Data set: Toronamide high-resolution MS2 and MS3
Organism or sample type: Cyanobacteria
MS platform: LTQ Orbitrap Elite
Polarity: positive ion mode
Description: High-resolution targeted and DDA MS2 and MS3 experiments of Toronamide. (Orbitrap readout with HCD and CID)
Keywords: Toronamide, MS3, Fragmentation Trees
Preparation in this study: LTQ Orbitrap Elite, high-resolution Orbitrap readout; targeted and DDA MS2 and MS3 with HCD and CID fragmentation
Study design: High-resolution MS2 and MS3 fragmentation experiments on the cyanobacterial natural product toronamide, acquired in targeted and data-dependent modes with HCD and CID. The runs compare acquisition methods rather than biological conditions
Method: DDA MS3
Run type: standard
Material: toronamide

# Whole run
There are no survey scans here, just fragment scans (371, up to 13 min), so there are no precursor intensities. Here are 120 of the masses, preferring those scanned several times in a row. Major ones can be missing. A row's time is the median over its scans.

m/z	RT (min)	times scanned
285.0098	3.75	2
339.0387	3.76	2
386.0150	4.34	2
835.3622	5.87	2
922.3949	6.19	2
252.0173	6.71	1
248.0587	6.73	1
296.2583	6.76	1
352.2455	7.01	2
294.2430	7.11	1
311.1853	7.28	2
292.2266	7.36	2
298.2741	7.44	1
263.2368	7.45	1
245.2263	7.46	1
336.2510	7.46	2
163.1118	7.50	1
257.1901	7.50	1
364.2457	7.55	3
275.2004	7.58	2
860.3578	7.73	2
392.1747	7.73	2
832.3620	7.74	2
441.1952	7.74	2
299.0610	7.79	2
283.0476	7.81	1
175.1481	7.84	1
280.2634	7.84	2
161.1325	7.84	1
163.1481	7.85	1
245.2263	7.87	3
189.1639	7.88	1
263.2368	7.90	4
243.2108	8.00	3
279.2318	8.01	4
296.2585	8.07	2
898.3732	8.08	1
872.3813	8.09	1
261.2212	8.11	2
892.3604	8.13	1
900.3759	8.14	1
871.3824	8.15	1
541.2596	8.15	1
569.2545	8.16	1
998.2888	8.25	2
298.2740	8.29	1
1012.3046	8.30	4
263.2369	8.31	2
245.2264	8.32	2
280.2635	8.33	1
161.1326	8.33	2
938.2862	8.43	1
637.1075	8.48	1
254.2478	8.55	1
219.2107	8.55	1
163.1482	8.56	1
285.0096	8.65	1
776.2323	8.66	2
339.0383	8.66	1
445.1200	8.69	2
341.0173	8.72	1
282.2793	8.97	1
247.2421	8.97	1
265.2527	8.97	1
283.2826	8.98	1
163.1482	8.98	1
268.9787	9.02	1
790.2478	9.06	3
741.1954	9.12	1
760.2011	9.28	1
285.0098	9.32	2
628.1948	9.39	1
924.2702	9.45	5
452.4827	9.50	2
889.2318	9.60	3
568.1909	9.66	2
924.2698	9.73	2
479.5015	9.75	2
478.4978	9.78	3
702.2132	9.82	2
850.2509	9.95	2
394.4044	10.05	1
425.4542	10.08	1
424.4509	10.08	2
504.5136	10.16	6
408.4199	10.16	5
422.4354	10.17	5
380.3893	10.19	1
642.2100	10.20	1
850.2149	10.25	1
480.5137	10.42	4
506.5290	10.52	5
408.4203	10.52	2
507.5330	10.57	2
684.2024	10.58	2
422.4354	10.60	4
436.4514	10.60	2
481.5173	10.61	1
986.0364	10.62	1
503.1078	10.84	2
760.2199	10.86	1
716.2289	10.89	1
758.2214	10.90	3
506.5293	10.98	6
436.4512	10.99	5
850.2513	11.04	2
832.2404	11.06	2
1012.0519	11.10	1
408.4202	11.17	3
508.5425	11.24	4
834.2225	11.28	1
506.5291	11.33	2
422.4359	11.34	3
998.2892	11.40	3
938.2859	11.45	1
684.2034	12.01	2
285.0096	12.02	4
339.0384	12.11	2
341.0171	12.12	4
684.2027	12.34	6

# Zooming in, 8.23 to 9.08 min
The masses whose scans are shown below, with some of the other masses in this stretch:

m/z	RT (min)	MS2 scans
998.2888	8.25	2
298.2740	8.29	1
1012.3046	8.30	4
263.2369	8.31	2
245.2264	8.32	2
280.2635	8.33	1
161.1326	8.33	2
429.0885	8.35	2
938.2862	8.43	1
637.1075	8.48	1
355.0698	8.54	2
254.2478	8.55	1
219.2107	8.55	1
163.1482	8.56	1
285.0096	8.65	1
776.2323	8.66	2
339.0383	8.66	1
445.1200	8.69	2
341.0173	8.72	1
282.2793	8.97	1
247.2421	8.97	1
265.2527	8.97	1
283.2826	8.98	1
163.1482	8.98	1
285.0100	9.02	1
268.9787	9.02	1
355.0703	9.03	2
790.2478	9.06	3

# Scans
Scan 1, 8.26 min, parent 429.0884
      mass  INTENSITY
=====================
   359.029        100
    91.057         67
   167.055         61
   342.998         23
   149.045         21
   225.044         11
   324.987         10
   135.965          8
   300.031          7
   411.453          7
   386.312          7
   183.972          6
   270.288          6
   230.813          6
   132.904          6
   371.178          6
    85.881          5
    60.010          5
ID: Reads as siloxane background ion.

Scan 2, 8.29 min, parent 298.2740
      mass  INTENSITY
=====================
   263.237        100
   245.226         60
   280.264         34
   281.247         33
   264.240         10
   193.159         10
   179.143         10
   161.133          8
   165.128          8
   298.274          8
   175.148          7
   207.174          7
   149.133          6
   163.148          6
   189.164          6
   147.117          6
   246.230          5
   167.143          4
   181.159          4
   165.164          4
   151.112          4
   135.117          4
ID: Composition C18H36NO2+; not identified further. Likely class: Fatty Acyls.
Structure candidates for C18H35NO2 [M+H]+, most likely first:
13% CCCCCCCCCC(=O)CCCCCCCC(N)=O (in silico)
3% 10-oxooctadecanamide, CCCCCCCCC(=O)CCCCCCCCC(N)=O
84% none of these
Assigned peaks:
147.117 = C11H15+
149.133 = C11H17+
161.133 = C12H17+
163.148 = C12H19+
167.143 = C11H19O+
181.159 = C12H21O+
245.226 = C18H29+
263.237 = C18H31O+
280.264 = C18H34NO+
281.247 = C18H33O2+
298.274 = C18H36NO2+ (precursor)

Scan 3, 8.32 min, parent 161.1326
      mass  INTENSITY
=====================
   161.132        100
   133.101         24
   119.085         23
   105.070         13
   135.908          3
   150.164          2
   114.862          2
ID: Composition C12H17+; not identified further.
Assigned peaks:
105.070 = C8H9+
119.085 = C9H11+
133.101 = C10H13+
161.132 = C12H17+ (precursor)

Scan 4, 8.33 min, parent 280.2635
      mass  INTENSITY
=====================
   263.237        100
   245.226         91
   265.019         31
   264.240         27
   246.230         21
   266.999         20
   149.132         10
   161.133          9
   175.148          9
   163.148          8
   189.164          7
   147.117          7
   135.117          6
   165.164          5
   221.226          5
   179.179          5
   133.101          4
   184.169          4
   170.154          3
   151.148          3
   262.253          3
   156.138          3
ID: Composition C18H34NO+; not identified further.
Assigned peaks:
133.101 = C10H13+
135.117 = C10H15+
147.117 = C11H15+
149.132 = C11H17+
163.148 = C12H19+
165.164 = C12H21+
179.179 = C13H23+
221.226 = C16H29+
245.226 = C18H29+
263.237 = C18H31O+

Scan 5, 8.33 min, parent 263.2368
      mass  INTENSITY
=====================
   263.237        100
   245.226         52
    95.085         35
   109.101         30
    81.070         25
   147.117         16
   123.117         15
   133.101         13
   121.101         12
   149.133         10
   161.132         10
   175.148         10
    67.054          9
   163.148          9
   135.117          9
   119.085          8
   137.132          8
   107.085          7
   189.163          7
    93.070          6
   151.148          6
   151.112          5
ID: Composition C18H31O+; not identified further. Likely class: Fatty Acyls.
Assigned peaks:
67.054 = C5H7+
81.070 = C6H9+
93.070 = C7H9+
95.085 = C7H11+
107.085 = C8H11+
109.101 = C8H13+
119.085 = C9H11+
121.101 = C9H13+
123.117 = C9H15+
133.101 = C10H13+
135.117 = C10H15+
137.132 = C10H17+
147.117 = C11H15+
149.133 = C11H17+
151.112 = C10H15O+
151.148 = C11H19+
161.132 = C12H17+
163.148 = C12H19+
175.148 = C13H19+
189.163 = C14H21+
245.226 = C18H29+
263.237 = C18H31O+ (precursor)

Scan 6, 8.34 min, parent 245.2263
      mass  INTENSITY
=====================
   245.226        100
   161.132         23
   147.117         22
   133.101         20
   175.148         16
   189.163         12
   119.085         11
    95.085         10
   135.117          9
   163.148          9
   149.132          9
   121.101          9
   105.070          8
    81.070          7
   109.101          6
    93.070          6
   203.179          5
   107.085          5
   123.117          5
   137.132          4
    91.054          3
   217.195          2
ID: Composition C18H29+; not identified further. Possibly formed in the source.
Assigned peaks:
81.070 = C6H9+
91.054 = C7H7+
93.070 = C7H9+
95.085 = C7H11+
105.070 = C8H9+
107.085 = C8H11+
109.101 = C8H13+
119.085 = C9H11+
121.101 = C9H13+
123.117 = C9H15+
133.101 = C10H13+
135.117 = C10H15+
137.132 = C10H17+
147.117 = C11H15+
149.132 = C11H17+
161.132 = C12H17+
163.148 = C12H19+
175.148 = C13H19+
189.163 = C14H21+
203.179 = C15H23+
217.195 = C16H25+
245.226 = C18H29+ (precursor)

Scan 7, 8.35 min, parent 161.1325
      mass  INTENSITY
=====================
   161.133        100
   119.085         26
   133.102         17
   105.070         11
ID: Composition C12H17+; not identified further.
Structure candidates for C12H18O [M+H-H2O]+, most likely first:
8% CC1(C)C2CC=C(C3(O)CC3)C1C2
8% 2-ethenyl-6-ethylidenebicyclo[2.2.2]octan-2-ol, C=CC1(O)CC2CCC1C(=CC)C2
84% none of these
Assigned peaks:
105.070 = C8H9+
119.085 = C9H11+
133.102 = C10H13+
161.133 = C12H17+ (precursor)

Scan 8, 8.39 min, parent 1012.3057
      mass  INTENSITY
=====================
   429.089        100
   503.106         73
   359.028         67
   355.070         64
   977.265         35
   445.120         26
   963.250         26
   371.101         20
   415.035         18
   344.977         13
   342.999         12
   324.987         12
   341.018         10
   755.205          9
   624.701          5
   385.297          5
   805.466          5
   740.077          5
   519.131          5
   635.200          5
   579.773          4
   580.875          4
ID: Reads as siloxane background ion.

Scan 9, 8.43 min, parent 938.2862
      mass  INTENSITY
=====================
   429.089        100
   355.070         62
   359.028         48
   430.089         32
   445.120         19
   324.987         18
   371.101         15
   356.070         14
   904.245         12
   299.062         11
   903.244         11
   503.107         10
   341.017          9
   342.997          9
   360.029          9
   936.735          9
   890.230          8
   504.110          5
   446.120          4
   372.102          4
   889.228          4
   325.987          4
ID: Reads as siloxane background ion.

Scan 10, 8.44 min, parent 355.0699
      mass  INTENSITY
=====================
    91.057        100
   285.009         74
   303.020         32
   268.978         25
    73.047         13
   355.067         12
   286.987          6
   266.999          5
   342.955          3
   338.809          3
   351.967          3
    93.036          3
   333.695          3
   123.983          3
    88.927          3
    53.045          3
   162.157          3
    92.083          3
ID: Reads as siloxane background ion.

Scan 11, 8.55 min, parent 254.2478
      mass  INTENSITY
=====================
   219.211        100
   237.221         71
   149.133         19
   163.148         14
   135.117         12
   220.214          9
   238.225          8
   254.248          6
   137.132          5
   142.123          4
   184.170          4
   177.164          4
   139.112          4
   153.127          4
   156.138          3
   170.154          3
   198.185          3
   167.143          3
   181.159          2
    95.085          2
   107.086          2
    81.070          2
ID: Composition C16H32NO+; not identified further. Likely class: Fatty Acyls.
Assigned peaks:
135.117 = C10H15+
137.132 = C10H17+
142.123 = C8H16NO+
219.211 = C16H27+
237.221 = C16H29O+
254.248 = C16H32NO+ (precursor)

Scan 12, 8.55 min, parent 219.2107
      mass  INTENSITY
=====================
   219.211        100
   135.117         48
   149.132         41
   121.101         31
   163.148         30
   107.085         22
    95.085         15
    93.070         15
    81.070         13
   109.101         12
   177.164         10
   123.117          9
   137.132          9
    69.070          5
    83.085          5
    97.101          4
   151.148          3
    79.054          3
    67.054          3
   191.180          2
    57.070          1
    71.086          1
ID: Composition C16H27+; not identified further.
Assigned peaks:
67.054 = C5H7+
69.070 = C5H9+
79.054 = C6H7+
81.070 = C6H9+
83.085 = C6H11+
93.070 = C7H9+
95.085 = C7H11+
97.101 = C7H13+
107.085 = C8H11+
109.101 = C8H13+
121.101 = C9H13+
123.117 = C9H15+
135.117 = C10H15+
137.132 = C10H17+
149.132 = C11H17+
151.148 = C11H19+
163.148 = C12H19+
177.164 = C13H21+
191.180 = C14H23+
219.211 = C16H27+ (precursor)

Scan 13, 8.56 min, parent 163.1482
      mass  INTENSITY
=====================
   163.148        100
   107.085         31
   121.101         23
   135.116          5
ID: Composition C12H19+; not identified further.
Assigned peaks:
107.085 = C8H11+
121.101 = C9H13+
135.116 = C10H15+
163.148 = C12H19+ (precursor)

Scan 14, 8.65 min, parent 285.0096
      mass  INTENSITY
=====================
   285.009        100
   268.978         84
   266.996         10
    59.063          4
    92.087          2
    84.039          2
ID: Ranked ion formulas (unconfirmed): C11H10ClN2O3S+, score 0.25.

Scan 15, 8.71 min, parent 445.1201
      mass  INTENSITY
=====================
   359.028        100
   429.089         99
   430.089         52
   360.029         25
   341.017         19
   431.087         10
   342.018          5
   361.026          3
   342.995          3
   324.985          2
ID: Reads as siloxane background ion.

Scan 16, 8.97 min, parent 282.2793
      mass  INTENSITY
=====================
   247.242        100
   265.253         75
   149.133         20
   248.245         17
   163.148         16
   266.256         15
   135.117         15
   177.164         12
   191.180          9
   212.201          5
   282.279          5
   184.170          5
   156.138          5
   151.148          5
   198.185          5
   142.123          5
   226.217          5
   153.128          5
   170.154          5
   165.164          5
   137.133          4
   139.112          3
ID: Composition C18H36NO+; not identified further. Likely class: Fatty Acyls.
Assigned peaks:
135.117 = C10H15+
142.123 = C8H16NO+
149.133 = C11H17+
151.148 = C11H19+
153.128 = C10H17O+
156.138 = C9H18NO+
165.164 = C12H21+
170.154 = C10H20NO+
184.170 = C11H22NO+
198.185 = C12H24NO+
212.201 = C13H26NO+
226.217 = C14H28NO+
247.242 = C18H31+
265.253 = C18H33O+
282.279 = C18H36NO+ (precursor)

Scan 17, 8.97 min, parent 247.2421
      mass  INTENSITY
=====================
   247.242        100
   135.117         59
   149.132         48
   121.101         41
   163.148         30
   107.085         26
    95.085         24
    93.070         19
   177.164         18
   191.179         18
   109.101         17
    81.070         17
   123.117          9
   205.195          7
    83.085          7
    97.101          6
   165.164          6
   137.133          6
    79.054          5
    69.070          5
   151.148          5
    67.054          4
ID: Composition C18H31+; not identified further. Possibly formed in the source.
Assigned peaks:
67.054 = C5H7+
69.070 = C5H9+
79.054 = C6H7+
81.070 = C6H9+
83.085 = C6H11+
93.070 = C7H9+
95.085 = C7H11+
97.101 = C7H13+
107.085 = C8H11+
109.101 = C8H13+
121.101 = C9H13+
123.117 = C9H15+
135.117 = C10H15+
137.133 = C10H17+
149.132 = C11H17+
151.148 = C11H19+
163.148 = C12H19+
165.164 = C12H21+
177.164 = C13H21+
191.179 = C14H23+
205.195 = C15H25+
247.242 = C18H31+ (precursor)

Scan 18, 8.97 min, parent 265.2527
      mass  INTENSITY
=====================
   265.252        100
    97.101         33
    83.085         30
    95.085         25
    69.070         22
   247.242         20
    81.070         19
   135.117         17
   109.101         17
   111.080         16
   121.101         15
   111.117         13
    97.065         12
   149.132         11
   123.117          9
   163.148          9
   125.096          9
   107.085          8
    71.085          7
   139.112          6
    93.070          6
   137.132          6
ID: Composition C18H33O+; not identified further. Likely class: Fatty Acyls.
Assigned peaks:
69.070 = C5H9+
71.085 = C5H11+
81.070 = C6H9+
83.085 = C6H11+
93.070 = C7H9+
95.085 = C7H11+
97.065 = C6H9O+
97.101 = C7H13+
107.085 = C8H11+
109.101 = C8H13+
111.080 = C7H11O+
111.117 = C8H15+
121.101 = C9H13+
123.117 = C9H15+
125.096 = C8H13O+
135.117 = C10H15+
137.132 = C10H17+
139.112 = C9H15O+
149.132 = C11H17+
163.148 = C12H19+
247.242 = C18H31+
265.252 = C18H33O+ (precursor)

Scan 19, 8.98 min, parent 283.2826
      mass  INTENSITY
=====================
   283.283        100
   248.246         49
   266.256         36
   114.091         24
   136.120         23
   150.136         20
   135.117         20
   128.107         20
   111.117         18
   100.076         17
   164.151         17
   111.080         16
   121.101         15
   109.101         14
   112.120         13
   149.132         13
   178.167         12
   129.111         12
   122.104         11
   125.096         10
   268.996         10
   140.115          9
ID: Composition C18H36NO+; not identified further. What was isolated is the M+1 isotope of that ion.

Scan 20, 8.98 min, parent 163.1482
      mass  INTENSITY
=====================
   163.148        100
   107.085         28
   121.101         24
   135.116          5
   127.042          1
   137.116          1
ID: Composition C12H19+; not identified further. Possibly formed in the source.
Assigned peaks:
107.085 = C8H11+
121.101 = C9H13+
135.116 = C10H15+
163.148 = C12H19+ (precursor)

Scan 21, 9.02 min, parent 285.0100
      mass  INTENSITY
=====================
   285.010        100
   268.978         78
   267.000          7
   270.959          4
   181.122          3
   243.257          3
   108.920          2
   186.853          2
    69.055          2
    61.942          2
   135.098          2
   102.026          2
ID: Reads as inorganic or metal-containing ion.

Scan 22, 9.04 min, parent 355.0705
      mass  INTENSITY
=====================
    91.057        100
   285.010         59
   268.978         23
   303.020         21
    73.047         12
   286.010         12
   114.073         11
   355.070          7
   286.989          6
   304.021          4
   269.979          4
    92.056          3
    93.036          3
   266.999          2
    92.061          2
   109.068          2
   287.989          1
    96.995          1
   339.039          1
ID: Reads as siloxane background ion.

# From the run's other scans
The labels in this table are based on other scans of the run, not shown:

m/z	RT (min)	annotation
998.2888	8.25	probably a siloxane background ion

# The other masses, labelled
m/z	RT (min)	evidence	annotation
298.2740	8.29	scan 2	C18H36NO2+
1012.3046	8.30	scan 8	probably a siloxane background ion
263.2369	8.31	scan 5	C18H31O+
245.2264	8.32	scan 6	C18H29+
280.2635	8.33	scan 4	C18H34NO+
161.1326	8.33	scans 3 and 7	C12H17+
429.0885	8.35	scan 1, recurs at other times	probably a siloxane background ion (perhaps background, or a peak's tail)
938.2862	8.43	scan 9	probably a siloxane background ion
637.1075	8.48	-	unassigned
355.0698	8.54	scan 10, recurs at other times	probably a siloxane background ion (perhaps background, or a peak's tail)
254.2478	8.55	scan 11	C16H32NO+
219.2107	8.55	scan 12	C16H27+
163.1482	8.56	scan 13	C12H19+
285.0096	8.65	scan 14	unassigned
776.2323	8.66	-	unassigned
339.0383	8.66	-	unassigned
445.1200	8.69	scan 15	probably a siloxane background ion
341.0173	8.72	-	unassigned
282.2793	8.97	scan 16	C18H36NO+
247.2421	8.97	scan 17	C18H31+
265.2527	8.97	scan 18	C18H33O+
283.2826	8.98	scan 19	perhaps an isotope peak of C18H36NO+
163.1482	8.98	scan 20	C12H19+
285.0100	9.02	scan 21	probably an inorganic or metal-containing ion
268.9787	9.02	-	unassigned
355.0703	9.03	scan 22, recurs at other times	probably a siloxane background ion (perhaps background, or a peak's tail)
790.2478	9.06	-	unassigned